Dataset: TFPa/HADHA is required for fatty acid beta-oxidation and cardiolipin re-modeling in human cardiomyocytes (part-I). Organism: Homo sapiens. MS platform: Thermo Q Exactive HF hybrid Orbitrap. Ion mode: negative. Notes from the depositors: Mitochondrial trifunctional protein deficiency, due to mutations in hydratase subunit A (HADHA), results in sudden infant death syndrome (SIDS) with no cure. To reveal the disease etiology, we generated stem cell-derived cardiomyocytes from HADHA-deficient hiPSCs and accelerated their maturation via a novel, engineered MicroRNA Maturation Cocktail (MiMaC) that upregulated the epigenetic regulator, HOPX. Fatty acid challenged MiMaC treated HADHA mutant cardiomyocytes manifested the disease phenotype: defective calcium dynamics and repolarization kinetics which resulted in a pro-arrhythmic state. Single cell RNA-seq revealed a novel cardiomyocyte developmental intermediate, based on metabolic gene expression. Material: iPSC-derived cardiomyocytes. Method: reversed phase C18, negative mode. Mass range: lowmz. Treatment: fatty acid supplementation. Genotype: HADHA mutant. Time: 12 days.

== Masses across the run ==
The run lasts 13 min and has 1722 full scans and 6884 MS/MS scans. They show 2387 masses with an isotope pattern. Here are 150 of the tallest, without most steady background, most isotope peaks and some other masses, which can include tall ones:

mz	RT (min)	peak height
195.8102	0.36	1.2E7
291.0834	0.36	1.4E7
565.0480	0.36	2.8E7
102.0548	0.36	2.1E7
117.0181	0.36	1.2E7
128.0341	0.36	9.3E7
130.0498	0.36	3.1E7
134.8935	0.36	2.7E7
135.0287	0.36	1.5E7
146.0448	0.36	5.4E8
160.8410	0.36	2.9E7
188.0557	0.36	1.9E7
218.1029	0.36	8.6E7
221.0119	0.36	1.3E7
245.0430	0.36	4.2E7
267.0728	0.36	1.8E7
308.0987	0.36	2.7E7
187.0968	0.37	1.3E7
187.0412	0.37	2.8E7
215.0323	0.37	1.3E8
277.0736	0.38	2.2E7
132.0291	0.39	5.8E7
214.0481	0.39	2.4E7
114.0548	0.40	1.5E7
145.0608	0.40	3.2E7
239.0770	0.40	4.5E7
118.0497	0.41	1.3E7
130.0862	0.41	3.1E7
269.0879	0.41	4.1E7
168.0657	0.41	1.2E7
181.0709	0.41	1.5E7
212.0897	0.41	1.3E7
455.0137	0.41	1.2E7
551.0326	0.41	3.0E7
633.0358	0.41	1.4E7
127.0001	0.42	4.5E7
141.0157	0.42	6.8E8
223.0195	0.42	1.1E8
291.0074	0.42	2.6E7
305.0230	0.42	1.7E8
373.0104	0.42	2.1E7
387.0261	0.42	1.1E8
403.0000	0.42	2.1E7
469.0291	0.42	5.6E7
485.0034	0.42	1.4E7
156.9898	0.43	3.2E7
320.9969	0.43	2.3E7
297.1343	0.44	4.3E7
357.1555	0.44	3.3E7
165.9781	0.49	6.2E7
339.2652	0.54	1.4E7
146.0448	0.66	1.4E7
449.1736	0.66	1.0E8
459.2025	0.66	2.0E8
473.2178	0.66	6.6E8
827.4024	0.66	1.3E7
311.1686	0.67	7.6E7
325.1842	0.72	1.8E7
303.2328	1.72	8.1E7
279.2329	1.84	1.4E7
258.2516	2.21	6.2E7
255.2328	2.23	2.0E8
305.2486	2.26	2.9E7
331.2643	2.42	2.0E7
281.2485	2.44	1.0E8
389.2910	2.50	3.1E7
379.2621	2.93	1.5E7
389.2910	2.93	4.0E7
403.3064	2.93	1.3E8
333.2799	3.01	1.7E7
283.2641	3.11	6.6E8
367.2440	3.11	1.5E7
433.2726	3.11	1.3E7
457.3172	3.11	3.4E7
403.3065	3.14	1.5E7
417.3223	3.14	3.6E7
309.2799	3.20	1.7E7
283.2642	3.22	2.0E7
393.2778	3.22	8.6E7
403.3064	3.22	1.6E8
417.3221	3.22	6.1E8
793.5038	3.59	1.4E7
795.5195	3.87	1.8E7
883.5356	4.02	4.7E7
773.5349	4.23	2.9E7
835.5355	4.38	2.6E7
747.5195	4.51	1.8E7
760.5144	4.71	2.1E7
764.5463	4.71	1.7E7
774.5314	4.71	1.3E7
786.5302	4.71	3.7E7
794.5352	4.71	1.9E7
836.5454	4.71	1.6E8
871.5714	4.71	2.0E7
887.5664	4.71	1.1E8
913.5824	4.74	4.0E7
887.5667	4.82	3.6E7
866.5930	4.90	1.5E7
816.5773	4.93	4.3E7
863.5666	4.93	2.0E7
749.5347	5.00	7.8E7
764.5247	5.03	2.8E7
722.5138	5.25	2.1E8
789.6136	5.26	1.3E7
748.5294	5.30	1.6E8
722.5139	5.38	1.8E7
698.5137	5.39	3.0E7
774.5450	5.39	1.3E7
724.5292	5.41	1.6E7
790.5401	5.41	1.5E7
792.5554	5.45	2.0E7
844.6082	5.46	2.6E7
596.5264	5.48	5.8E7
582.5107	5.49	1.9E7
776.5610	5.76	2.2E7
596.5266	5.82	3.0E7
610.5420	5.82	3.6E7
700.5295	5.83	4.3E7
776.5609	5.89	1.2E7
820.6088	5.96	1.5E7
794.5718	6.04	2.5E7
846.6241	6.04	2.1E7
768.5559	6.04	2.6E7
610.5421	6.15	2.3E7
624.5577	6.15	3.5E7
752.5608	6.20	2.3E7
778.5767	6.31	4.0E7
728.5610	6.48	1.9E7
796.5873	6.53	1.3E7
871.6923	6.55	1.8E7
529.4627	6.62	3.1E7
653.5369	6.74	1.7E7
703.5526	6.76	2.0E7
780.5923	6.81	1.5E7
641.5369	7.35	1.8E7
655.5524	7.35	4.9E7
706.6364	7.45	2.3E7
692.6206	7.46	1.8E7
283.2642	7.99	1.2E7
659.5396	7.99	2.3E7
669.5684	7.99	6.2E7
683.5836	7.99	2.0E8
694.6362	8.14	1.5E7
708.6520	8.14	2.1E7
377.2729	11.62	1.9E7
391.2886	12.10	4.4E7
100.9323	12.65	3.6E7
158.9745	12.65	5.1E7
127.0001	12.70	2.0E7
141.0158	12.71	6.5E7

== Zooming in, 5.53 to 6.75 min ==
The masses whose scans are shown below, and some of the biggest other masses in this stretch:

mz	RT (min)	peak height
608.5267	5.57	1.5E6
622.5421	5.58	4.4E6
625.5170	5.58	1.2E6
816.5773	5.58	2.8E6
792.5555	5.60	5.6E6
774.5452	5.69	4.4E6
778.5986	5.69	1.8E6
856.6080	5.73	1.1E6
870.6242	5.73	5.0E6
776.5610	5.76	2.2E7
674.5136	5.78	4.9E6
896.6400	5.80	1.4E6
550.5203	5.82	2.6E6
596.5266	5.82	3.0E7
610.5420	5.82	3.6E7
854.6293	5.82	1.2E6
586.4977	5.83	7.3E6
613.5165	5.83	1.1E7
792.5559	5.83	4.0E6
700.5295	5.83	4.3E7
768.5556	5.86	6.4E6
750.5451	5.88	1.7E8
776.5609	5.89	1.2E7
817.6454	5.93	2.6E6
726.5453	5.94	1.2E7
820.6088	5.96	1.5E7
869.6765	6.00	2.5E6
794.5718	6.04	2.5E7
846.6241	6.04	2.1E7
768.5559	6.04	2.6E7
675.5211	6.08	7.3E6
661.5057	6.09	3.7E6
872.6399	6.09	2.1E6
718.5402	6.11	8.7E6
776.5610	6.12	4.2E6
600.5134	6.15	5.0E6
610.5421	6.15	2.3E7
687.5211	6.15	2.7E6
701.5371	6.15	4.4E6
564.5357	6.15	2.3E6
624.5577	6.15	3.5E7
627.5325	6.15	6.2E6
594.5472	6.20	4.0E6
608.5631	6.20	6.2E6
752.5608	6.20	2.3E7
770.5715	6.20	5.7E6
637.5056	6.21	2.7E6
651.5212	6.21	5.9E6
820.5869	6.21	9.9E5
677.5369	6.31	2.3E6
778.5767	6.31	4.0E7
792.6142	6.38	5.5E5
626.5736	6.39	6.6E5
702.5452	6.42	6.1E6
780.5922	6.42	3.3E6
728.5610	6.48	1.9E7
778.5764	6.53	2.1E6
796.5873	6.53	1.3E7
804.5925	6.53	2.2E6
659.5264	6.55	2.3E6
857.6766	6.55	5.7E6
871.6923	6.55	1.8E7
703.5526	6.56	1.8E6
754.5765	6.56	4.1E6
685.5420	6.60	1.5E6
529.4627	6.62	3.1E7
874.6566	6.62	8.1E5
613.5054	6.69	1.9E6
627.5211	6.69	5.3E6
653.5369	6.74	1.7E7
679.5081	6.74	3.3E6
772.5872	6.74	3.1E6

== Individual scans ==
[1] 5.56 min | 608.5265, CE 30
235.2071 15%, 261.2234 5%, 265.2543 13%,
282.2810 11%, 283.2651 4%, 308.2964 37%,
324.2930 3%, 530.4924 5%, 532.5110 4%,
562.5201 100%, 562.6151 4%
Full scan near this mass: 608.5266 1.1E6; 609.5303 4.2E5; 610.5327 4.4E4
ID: Ion formula C37H70NO5-; adduct and structure open. Estimated probability 1.00. Likely class: Fatty Acyls.
Fragment ions: 562.5201: C36H68NO3- (loss of CH2O2) | 532.5110: C35H66NO2- (loss of C2H4O3) | 308.2964: C20H38NO- | 282.2810: C18H36NO- | 265.2543: C18H33O- | 235.2071: C16H27O-

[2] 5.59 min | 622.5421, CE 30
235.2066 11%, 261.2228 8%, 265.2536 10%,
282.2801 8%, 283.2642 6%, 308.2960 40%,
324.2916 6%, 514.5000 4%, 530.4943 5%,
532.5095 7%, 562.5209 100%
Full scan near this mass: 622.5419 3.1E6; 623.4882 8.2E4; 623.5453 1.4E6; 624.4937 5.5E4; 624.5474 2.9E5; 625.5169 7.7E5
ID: Appears at about the same time as scan 1, and together they fit one molecule, C36H69NO3, as [M+HCOO]- there and [M+CH3COO]- here. Tentatively the lipid Cer 36:2;O2 (C36H69NO3, [M+CH3COO]-). Estimated probability 0.65.
Fragment ions: 562.5209: C36H68NO3- (loss of C2H4O2) | 532.5095: C35H66NO2- (loss of C3H6O3) | 530.4943: C35H64NO2- (loss of C3H8O3) | 514.5000: C35H64NO- | 324.2916: C20H38NO2- | 308.2960: C20H38NO- | 283.2642: C18H35O2- | 282.2801: C18H36NO- | 265.2536: C18H33O- | 261.2228: C18H29O- | 235.2066: C16H27O-

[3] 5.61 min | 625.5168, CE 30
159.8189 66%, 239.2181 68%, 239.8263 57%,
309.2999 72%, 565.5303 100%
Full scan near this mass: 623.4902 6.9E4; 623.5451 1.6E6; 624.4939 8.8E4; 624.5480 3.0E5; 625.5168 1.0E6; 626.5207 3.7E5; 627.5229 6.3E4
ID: Comes out with scan 2, and together they fit one molecule, C36H69NO3, as [M+CH3COO]- there and [M+NO3]- here. Going by this scan only: Reads as inorganic or metal-containing ion. Estimated probability 0.65.

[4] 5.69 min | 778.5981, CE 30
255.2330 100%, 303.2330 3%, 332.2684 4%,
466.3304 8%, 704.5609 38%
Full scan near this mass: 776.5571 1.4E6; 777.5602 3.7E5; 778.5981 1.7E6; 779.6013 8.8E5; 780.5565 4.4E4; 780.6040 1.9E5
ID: Ion C42H85NO9P-, likely [M+CH3COO]- of C40H82NO7P; structure open. Estimated probability 0.93. Likely class: Glycerophospholipids.
Fragment ions: 704.5609: C39H79NO7P- (loss of C3H6O2) | 466.3304: C23H49NO6P- | 255.2330: C16H31O2-

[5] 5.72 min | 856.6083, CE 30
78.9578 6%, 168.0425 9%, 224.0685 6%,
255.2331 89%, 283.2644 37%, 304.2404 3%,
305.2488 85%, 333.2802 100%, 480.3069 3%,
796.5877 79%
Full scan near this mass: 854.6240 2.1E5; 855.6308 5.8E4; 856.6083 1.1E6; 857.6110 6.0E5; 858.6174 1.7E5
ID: Level 3: PC 38:3 | C46H86NO8P | [M+HCOO]-.
Fragment ions: 796.5877: C45H83NO8P- (loss of C2H4O2) | 333.2802: C22H37O2- | 305.2488: C20H33O2- | 283.2644: C18H35O2- | 255.2331: C16H31O2- | 224.0685: C7H15NO5P- | 168.0425: C4H11NO4P-

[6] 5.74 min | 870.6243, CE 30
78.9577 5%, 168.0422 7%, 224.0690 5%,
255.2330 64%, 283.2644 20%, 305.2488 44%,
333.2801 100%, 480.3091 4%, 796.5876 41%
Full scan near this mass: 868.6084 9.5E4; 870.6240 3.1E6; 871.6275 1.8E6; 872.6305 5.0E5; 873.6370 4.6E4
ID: Appears at about the same time as scan 5, and together they fit one molecule, C46H86NO8P, as [M+HCOO]- there and [M+CH3COO]- here. The fragments point to phosphatidylcholine: PC 16:0_22:3, C46H86NO8P, [M+CH3COO]-. Chain lengths come from the fragments; sn-positions and double-bond positions are open.
Fragment ions: 796.5876: C45H83NO8P- (loss of C3H6O2) | 480.3091: C23H47NO7P- | 333.2801: C22H37O2- | 305.2488: C20H33O2- | 283.2644: C18H35O2- | 255.2330: C16H31O2- | 224.0690: C7H15NO5P- | 168.0422: C4H11NO4P-

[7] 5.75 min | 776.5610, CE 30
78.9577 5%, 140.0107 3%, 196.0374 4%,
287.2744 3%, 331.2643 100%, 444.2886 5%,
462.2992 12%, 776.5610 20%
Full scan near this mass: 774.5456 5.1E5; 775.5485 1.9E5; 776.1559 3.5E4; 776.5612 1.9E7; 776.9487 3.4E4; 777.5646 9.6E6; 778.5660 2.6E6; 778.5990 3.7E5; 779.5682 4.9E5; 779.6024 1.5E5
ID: Ion C45H79NO7P-, likely [M-H]- of C45H80NO7P; structure open. Estimated probability 0.99. Likely class: Glycerophospholipids.
Fragment ions: 776.5610: C45H79NO7P- (precursor) | 462.2992: C23H45NO6P- | 444.2886: C23H43NO5P- | 331.2643: C22H35O2-

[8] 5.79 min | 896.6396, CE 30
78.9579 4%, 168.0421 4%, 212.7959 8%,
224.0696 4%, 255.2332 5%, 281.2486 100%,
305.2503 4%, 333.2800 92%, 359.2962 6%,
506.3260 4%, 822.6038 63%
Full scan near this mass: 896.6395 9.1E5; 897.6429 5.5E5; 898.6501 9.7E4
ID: PC 18:1_22:3, C48H88NO8P, [M+CH3COO]-; phosphatidylcholine by its class-specific fragments.
Fragment ions: 822.6038: C47H85NO8P- (loss of C3H6O2) | 359.2962: C24H39O2- | 333.2800: C22H37O2- | 281.2486: C18H33O2- | 255.2332: C16H31O2-

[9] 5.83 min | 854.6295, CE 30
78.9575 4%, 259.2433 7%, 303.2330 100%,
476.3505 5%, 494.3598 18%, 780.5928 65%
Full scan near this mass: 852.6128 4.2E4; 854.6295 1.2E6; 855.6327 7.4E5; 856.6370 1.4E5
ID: Likely the lipid PC O-38:4 (C46H86NO7P, [M+CH3COO]-). Estimated probability 0.83.
Fragment ions: 780.5928: C45H83NO7P- (loss of C3H6O2) | 494.3598: C29H50O6-• | 476.3505: C25H51NO5P- | 303.2330: C20H31O2- | 259.2433: C19H31-

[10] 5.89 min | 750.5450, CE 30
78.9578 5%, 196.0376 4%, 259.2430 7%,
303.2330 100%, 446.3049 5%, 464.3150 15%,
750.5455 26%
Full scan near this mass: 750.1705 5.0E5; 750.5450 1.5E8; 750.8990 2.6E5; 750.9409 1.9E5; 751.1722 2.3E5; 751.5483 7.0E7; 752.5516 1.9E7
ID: Ion C43H77NO7P-, likely [M-H]- of C43H78NO7P; structure open. Estimated probability 1.00. Likely class: Glycerophospholipids.
Fragment ions: 750.5455: C43H77NO7P- (precursor) | 464.3150: C23H47NO6P- | 446.3049: C23H45NO5P- | 303.2330: C20H31O2- | 259.2430: C19H31-

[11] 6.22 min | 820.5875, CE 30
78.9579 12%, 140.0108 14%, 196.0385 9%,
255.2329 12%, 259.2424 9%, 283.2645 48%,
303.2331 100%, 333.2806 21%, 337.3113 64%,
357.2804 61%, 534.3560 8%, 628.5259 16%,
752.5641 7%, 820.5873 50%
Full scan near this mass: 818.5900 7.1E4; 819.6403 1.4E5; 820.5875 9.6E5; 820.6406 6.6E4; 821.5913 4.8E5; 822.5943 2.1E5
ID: Lipid: PE 42:5 (C47H84NO8P, [M-H]-). Sum composition; the individual chains are not resolved.
Fragment ions: 820.5873: C47H83NO8P- (precursor) | 534.3560: C27H53NO7P- | 357.2804: C24H37O2- | 337.3113: C22H41O2- | 333.2806: C22H37O2- | 303.2331: C20H31O2- | 283.2645: C18H35O2- | 259.2424: C19H31- | 255.2329: C16H31O2- | 196.0385: C5H11NO5P- | 140.0108: C6H4O4-•

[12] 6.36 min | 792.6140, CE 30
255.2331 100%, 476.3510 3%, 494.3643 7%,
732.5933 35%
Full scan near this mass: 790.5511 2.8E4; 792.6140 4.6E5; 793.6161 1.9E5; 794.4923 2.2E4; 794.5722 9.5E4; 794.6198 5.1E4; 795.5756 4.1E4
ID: Tentatively the lipid PC O-34:0 (C42H86NO7P, [M+HCOO]-). Estimated probability 0.68.
Fragment ions: 255.2331: C16H31O2-

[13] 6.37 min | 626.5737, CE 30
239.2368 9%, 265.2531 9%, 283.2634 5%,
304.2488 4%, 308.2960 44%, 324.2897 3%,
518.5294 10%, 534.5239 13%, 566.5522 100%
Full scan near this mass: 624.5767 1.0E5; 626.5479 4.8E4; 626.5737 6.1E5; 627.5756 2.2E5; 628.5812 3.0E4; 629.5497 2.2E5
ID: Ion C38H76NO5-, likely [M+CH3COO]- of C36H73NO3; structure open. Estimated probability 0.99.
Fragment ions: 566.5522: C36H72NO3- (loss of C2H4O2) | 534.5239: C35H68NO2- (loss of C3H8O3) | 518.5294: C35H68NO- | 308.2960: C20H38NO- | 283.2634: C18H35O2- | 265.2531: C18H33O-

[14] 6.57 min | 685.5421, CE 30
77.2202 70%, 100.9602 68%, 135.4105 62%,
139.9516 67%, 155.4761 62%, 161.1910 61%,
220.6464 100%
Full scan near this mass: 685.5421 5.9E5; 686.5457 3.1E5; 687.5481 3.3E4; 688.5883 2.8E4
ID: Best ion formula, uncertain: C43H73O6-. Another ion of the same compound would help confirm this. Much of the strong signal is not assigned to this ion.

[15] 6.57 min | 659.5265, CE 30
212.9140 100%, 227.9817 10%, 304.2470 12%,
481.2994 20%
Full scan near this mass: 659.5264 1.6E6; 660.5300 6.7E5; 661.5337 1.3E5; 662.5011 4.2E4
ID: Reads as inorganic or metal-containing ion. Estimated probability 0.65.

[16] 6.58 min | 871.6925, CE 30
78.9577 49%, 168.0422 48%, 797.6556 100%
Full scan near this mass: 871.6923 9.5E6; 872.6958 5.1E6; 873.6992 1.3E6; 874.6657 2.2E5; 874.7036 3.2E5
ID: Ion C49H96N2O8P-, likely [M+CH3COO]- of C47H93N2O6P; structure open. Estimated probability 0.99. Likely class: Sphingolipids.
Fragment ions: 797.6556: C46H90N2O6P- (loss of C3H6O2) | 168.0422: C4H11NO4P-

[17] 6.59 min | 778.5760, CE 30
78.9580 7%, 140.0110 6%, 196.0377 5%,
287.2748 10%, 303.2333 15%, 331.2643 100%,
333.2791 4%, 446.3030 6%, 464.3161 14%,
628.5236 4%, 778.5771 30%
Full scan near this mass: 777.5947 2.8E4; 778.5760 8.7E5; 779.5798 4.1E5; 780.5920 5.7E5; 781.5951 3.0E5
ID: Lipid PE O-40:5 (C45H82NO7P, [M-H]-); chains and positions are not fixed. Estimated probability 0.94.
Fragment ions: 778.5771: C45H81NO7P- (precursor) | 446.3030: C23H45NO5P- | 333.2791: C22H37O2- | 331.2643: C22H35O2- | 303.2333: C20H31O2- | 287.2748: C21H35- | 196.0377: C5H11NO5P- | 140.0110: C2H7NO4P-

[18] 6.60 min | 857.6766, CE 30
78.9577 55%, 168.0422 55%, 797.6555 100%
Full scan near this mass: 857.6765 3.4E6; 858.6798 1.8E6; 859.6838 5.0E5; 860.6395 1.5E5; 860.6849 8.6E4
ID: Elutes with scan 16, and the two masses fit one molecule, C47H93N2O6P, as [M+CH3COO]- there and [M+HCOO]- here. sphingomyelin; SM 42:2;O2; C47H93N2O6P; [M+HCOO]-. Only the total of carbons and double bonds is known.
Fragment ions: 797.6555: C46H90N2O6P- (loss of C2H4O2) | 168.0422: C4H11NO4P-

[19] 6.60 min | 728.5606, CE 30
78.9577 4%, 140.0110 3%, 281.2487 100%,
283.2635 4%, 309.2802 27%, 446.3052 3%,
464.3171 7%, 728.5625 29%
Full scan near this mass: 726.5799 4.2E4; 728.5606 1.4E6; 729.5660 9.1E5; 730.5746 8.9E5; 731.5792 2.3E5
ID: Ion C41H79NO7P-, likely [M-H]- of C41H80NO7P; structure open. Estimated probability 0.98. Likely class: Glycerophospholipids.
Fragment ions: 728.5625: C41H79NO7P- (precursor) | 309.2802: C20H37O2- | 281.2487: C18H33O2-

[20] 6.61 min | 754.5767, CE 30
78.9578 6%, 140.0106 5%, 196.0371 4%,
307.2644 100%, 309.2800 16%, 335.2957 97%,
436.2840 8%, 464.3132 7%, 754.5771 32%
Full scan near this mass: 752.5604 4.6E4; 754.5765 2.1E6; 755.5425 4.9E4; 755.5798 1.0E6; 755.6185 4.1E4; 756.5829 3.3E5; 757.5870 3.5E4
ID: Ion C43H81NO7P-, likely [M-H]- of C43H82NO7P; structure open. Estimated probability 0.98. Likely class: Glycerophospholipids.
Fragment ions: 754.5771: C43H81NO7P- (precursor) | 464.3132: C23H47NO6P- | 436.2840: C21H43NO6P- | 335.2957: C22H39O2- | 309.2800: C20H37O2- | 307.2644: C20H35O2- | 196.0371: C5H11NO5P-

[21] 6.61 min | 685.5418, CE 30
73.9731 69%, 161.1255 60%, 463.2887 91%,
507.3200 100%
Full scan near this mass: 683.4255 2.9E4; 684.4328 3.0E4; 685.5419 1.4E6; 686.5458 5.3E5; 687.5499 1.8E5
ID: Best ion formula, uncertain: C43H73O6-. Another ion of the same compound would help confirm this. Much of the strong signal is not assigned to this ion.

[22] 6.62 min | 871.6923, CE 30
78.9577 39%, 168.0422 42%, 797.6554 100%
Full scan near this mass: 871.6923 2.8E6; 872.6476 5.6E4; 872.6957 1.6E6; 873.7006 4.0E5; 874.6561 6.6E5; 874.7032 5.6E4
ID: Appears at about the same time as scan 18, and together they fit one molecule, C47H93N2O6P, as [M+HCOO]- there and [M+CH3COO]- here. The ion is then C49H96N2O8P-.
Fragment ions: 797.6554: C46H90N2O6P- (loss of C3H6O2) | 168.0422: C4H11NO4P-

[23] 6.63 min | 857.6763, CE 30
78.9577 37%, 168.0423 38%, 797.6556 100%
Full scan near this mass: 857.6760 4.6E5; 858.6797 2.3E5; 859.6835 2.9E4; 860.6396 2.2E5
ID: Elutes with scan 16, and the two masses fit one molecule, C47H93N2O6P, as [M+CH3COO]- there and [M+HCOO]- here. sphingomyelin; SM 42:2;O2; C47H93N2O6P; [M+HCOO]-. Sum composition; the individual chains are not resolved.
Fragment ions: 797.6556: C46H90N2O6P- (loss of C2H4O2) | 168.0423: C4H11NO4P-

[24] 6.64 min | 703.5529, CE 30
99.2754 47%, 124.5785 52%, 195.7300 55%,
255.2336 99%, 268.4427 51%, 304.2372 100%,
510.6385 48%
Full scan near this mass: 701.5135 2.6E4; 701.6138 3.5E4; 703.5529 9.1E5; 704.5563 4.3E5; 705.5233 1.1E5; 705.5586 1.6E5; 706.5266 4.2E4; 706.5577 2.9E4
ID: Best ion formula, uncertain: C43H75O7-. This scan alone may not settle the call. Much of the strong signal is not assigned to this ion.

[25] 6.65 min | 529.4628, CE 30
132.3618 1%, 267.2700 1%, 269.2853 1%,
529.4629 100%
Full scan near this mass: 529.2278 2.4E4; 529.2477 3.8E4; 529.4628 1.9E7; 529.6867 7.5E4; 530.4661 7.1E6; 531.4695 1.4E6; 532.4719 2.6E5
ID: Ion formula C35H61O3-; adduct and structure open. Estimated probability 0.95. Likely class: Fatty Acyls.
Fragment ions: 529.4629: C35H61O3- (precursor) | 269.2853: C18H37O- | 267.2700: C18H35O-

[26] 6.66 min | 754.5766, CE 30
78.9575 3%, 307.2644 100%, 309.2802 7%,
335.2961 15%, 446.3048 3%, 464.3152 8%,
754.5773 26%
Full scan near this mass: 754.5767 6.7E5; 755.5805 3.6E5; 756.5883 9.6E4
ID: Ion C43H81NO7P-, likely [M-H]- of C43H82NO7P; structure open. Estimated probability 0.96. Likely class: Glycerophospholipids.
Fragment ions: 754.5773: C43H81NO7P- (precursor) | 464.3152: C23H47NO6P- | 335.2961: C22H39O2- | 309.2802: C20H37O2- | 307.2644: C20H35O2-

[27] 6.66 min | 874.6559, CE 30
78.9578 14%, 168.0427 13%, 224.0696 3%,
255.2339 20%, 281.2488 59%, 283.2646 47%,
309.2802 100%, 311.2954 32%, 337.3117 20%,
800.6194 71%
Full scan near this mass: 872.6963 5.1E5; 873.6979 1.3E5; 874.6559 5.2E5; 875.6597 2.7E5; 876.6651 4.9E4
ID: Fragments are those of a phosphatidylcholine. Mass fits PC 38:1, C46H90NO8P, as [M+CH3COO]-.
Fragment ions: 800.6194: C45H87NO8P- (loss of C3H6O2) | 337.3117: C22H41O2- | 311.2954: C20H39O2- | 309.2802: C20H37O2- | 283.2646: C18H35O2- | 281.2488: C18H33O2- | 168.0427: C4H11NO4P-

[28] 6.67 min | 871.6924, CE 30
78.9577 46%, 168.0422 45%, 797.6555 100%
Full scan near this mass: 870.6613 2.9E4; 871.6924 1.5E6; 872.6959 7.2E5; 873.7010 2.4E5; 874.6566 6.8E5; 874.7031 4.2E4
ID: Elutes with scan 18, and together they fit one molecule, C47H93N2O6P, as [M+HCOO]- there and [M+CH3COO]- here. The ion is then C49H96N2O8P-.
Fragment ions: 797.6555: C46H90N2O6P- (loss of C3H6O2) | 168.0422: C4H11NO4P-

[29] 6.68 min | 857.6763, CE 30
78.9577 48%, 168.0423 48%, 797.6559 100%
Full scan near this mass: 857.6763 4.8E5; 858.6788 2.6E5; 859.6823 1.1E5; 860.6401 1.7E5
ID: Comes out with scan 16, and the two masses fit one molecule, C47H93N2O6P, as [M+CH3COO]- there and [M+HCOO]- here. Lipid SM 42:2;O2 (C47H93N2O6P, [M+HCOO]-); chains and positions are not fixed. Estimated probability 1.00.
Fragment ions: 797.6559: C46H90N2O6P- (loss of C2H4O2) | 168.0423: C4H11NO4P-

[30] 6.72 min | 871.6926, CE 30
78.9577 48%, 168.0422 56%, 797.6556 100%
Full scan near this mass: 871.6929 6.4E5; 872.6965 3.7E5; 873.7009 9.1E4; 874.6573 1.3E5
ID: Elutes with scan 18, and the two masses fit one molecule, C47H93N2O6P, as [M+HCOO]- there and [M+CH3COO]- here. So this ion is probably C49H96N2O8P-.
Fragment ions: 797.6556: C46H90N2O6P- (loss of C3H6O2) | 168.0422: C4H11NO4P-

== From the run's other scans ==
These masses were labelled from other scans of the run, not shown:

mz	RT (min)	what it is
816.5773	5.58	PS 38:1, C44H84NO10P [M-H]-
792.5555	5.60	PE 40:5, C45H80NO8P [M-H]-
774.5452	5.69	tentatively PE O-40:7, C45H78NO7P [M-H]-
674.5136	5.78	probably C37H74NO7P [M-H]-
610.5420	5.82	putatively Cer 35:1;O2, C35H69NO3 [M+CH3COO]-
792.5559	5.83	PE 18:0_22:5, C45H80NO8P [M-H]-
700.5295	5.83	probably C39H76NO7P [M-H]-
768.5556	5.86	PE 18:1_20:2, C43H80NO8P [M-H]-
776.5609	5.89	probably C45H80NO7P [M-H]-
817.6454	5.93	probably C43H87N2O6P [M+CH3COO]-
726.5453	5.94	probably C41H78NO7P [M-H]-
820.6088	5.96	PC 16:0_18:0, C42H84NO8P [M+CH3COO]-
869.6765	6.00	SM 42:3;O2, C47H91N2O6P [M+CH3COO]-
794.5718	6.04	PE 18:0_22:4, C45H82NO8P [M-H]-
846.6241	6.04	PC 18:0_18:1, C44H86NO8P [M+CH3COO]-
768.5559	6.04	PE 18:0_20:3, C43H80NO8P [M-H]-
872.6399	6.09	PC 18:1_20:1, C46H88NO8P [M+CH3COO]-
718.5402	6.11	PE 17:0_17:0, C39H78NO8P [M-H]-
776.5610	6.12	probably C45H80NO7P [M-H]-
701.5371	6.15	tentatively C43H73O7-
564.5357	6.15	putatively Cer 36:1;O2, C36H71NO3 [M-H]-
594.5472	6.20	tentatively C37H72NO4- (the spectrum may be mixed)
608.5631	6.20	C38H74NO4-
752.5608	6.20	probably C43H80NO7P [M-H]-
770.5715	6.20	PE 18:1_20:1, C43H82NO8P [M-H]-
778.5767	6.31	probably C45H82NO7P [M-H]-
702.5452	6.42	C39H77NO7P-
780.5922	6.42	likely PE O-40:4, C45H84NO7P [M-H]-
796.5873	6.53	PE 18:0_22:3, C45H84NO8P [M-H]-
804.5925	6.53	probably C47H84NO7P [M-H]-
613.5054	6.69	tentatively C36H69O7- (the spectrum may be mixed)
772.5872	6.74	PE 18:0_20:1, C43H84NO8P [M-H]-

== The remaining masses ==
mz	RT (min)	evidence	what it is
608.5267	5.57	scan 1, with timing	probably [M+HCOO]- of the molecule that gives 622.5421 (tentatively Cer 36:2;O2)
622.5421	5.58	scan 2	tentatively Cer 36:2;O2, C36H69NO3 [M+CH3COO]-
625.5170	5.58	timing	probably [M+NO3]- of the molecule that gives 622.5421 (tentatively Cer 36:2;O2)
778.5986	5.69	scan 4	probably C40H82NO7P [M+CH3COO]-
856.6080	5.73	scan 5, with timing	probably [M+HCOO]- of the molecule that gives 870.6242 (PC 16:0_22:3)
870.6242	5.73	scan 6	PC 16:0_22:3, C46H86NO8P [M+CH3COO]-
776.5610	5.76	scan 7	probably C45H80NO7P [M-H]-
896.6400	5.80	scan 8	PC 18:1_22:3, C48H88NO8P [M+CH3COO]-
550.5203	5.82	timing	probably [M-H]- of the molecule that gives 610.5420 (putatively Cer 35:1;O2)
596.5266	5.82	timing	probably [M+HCOO]- of the molecule that gives 610.5420 (putatively Cer 35:1;O2)
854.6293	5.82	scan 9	likely PC O-38:4, C46H86NO7P [M+CH3COO]-
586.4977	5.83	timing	probably [M+Cl]- of the molecule that gives 610.5420 (putatively Cer 35:1;O2)
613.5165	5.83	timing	probably [M+NO3]- of the molecule that gives 610.5420 (putatively Cer 35:1;O2)
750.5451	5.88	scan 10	probably C43H78NO7P [M-H]-
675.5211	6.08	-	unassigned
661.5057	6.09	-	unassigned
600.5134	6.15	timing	probably [M+Cl]- of the molecule that gives 564.5357 (putatively Cer 36:1;O2)
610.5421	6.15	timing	probably [M+HCOO]- of the molecule that gives 564.5357 (putatively Cer 36:1;O2)
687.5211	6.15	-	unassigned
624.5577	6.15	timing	probably [M+CH3COO]- of the molecule that gives 564.5357 (putatively Cer 36:1;O2)
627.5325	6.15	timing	probably [M+NO3]- of the molecule that gives 564.5357 (putatively Cer 36:1;O2)
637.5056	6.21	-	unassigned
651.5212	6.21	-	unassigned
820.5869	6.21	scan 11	PE 42:5, C47H84NO8P [M-H]-
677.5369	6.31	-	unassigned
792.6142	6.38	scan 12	tentatively PC O-34:0, C42H86NO7P [M+HCOO]-
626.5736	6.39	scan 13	probably C36H73NO3 [M+CH3COO]-
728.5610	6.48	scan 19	probably C41H80NO7P [M-H]-
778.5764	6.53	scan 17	PE O-40:5, C45H82NO7P [M-H]-
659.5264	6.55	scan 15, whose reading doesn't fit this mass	unassigned
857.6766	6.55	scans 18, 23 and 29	SM 42:2;O2, C47H93N2O6P [M+HCOO]-
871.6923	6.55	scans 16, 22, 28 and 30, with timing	probably [M+CH3COO]- of the molecule that gives 857.6766 (SM 42:2;O2)
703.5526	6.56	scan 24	tentatively C43H75O7- (the spectrum may be mixed)
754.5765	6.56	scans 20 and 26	probably C43H82NO7P [M-H]-
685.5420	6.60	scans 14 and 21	tentatively C43H73O6- (the spectrum may be mixed)
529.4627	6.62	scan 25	C35H61O3-
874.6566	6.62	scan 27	PC 38:1, C46H90NO8P [M+CH3COO]-
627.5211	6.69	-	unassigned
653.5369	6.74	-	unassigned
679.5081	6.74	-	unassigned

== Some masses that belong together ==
- At 5.58 min, 3 masses probably come from one molecule, tentatively Cer 36:2;O2 (C36H69NO3): 622.5421 [M+CH3COO]-, 608.5267 [M+HCOO]- and 625.5170 [M+NO3]-.
- At 5.73 min, 2 masses probably come from one molecule, PC 16:0_22:3 (C46H86NO8P): 870.6242 [M+CH3COO]- and 856.6080 [M+HCOO]-.
- At 5.82 min, 5 masses probably come from one molecule, putatively Cer 35:1;O2 (C35H69NO3): 610.5420 [M+CH3COO]-, 550.5203 [M-H]-, 596.5266 [M+HCOO]-, 586.4977 [M+Cl]- and 613.5165 [M+NO3]-.
- At 6.15 min, 5 masses probably come from one molecule, putatively Cer 36:1;O2 (C36H71NO3): 564.5357 [M-H]-, 610.5421 [M+HCOO]-, 624.5577 [M+CH3COO]-, 600.5134 [M+Cl]- and 627.5325 [M+NO3]-.
- At 6.55 min, 2 masses probably come from one molecule, SM 42:2;O2 (C47H93N2O6P): 857.6766 [M+HCOO]- and 871.6923 [M+CH3COO]-.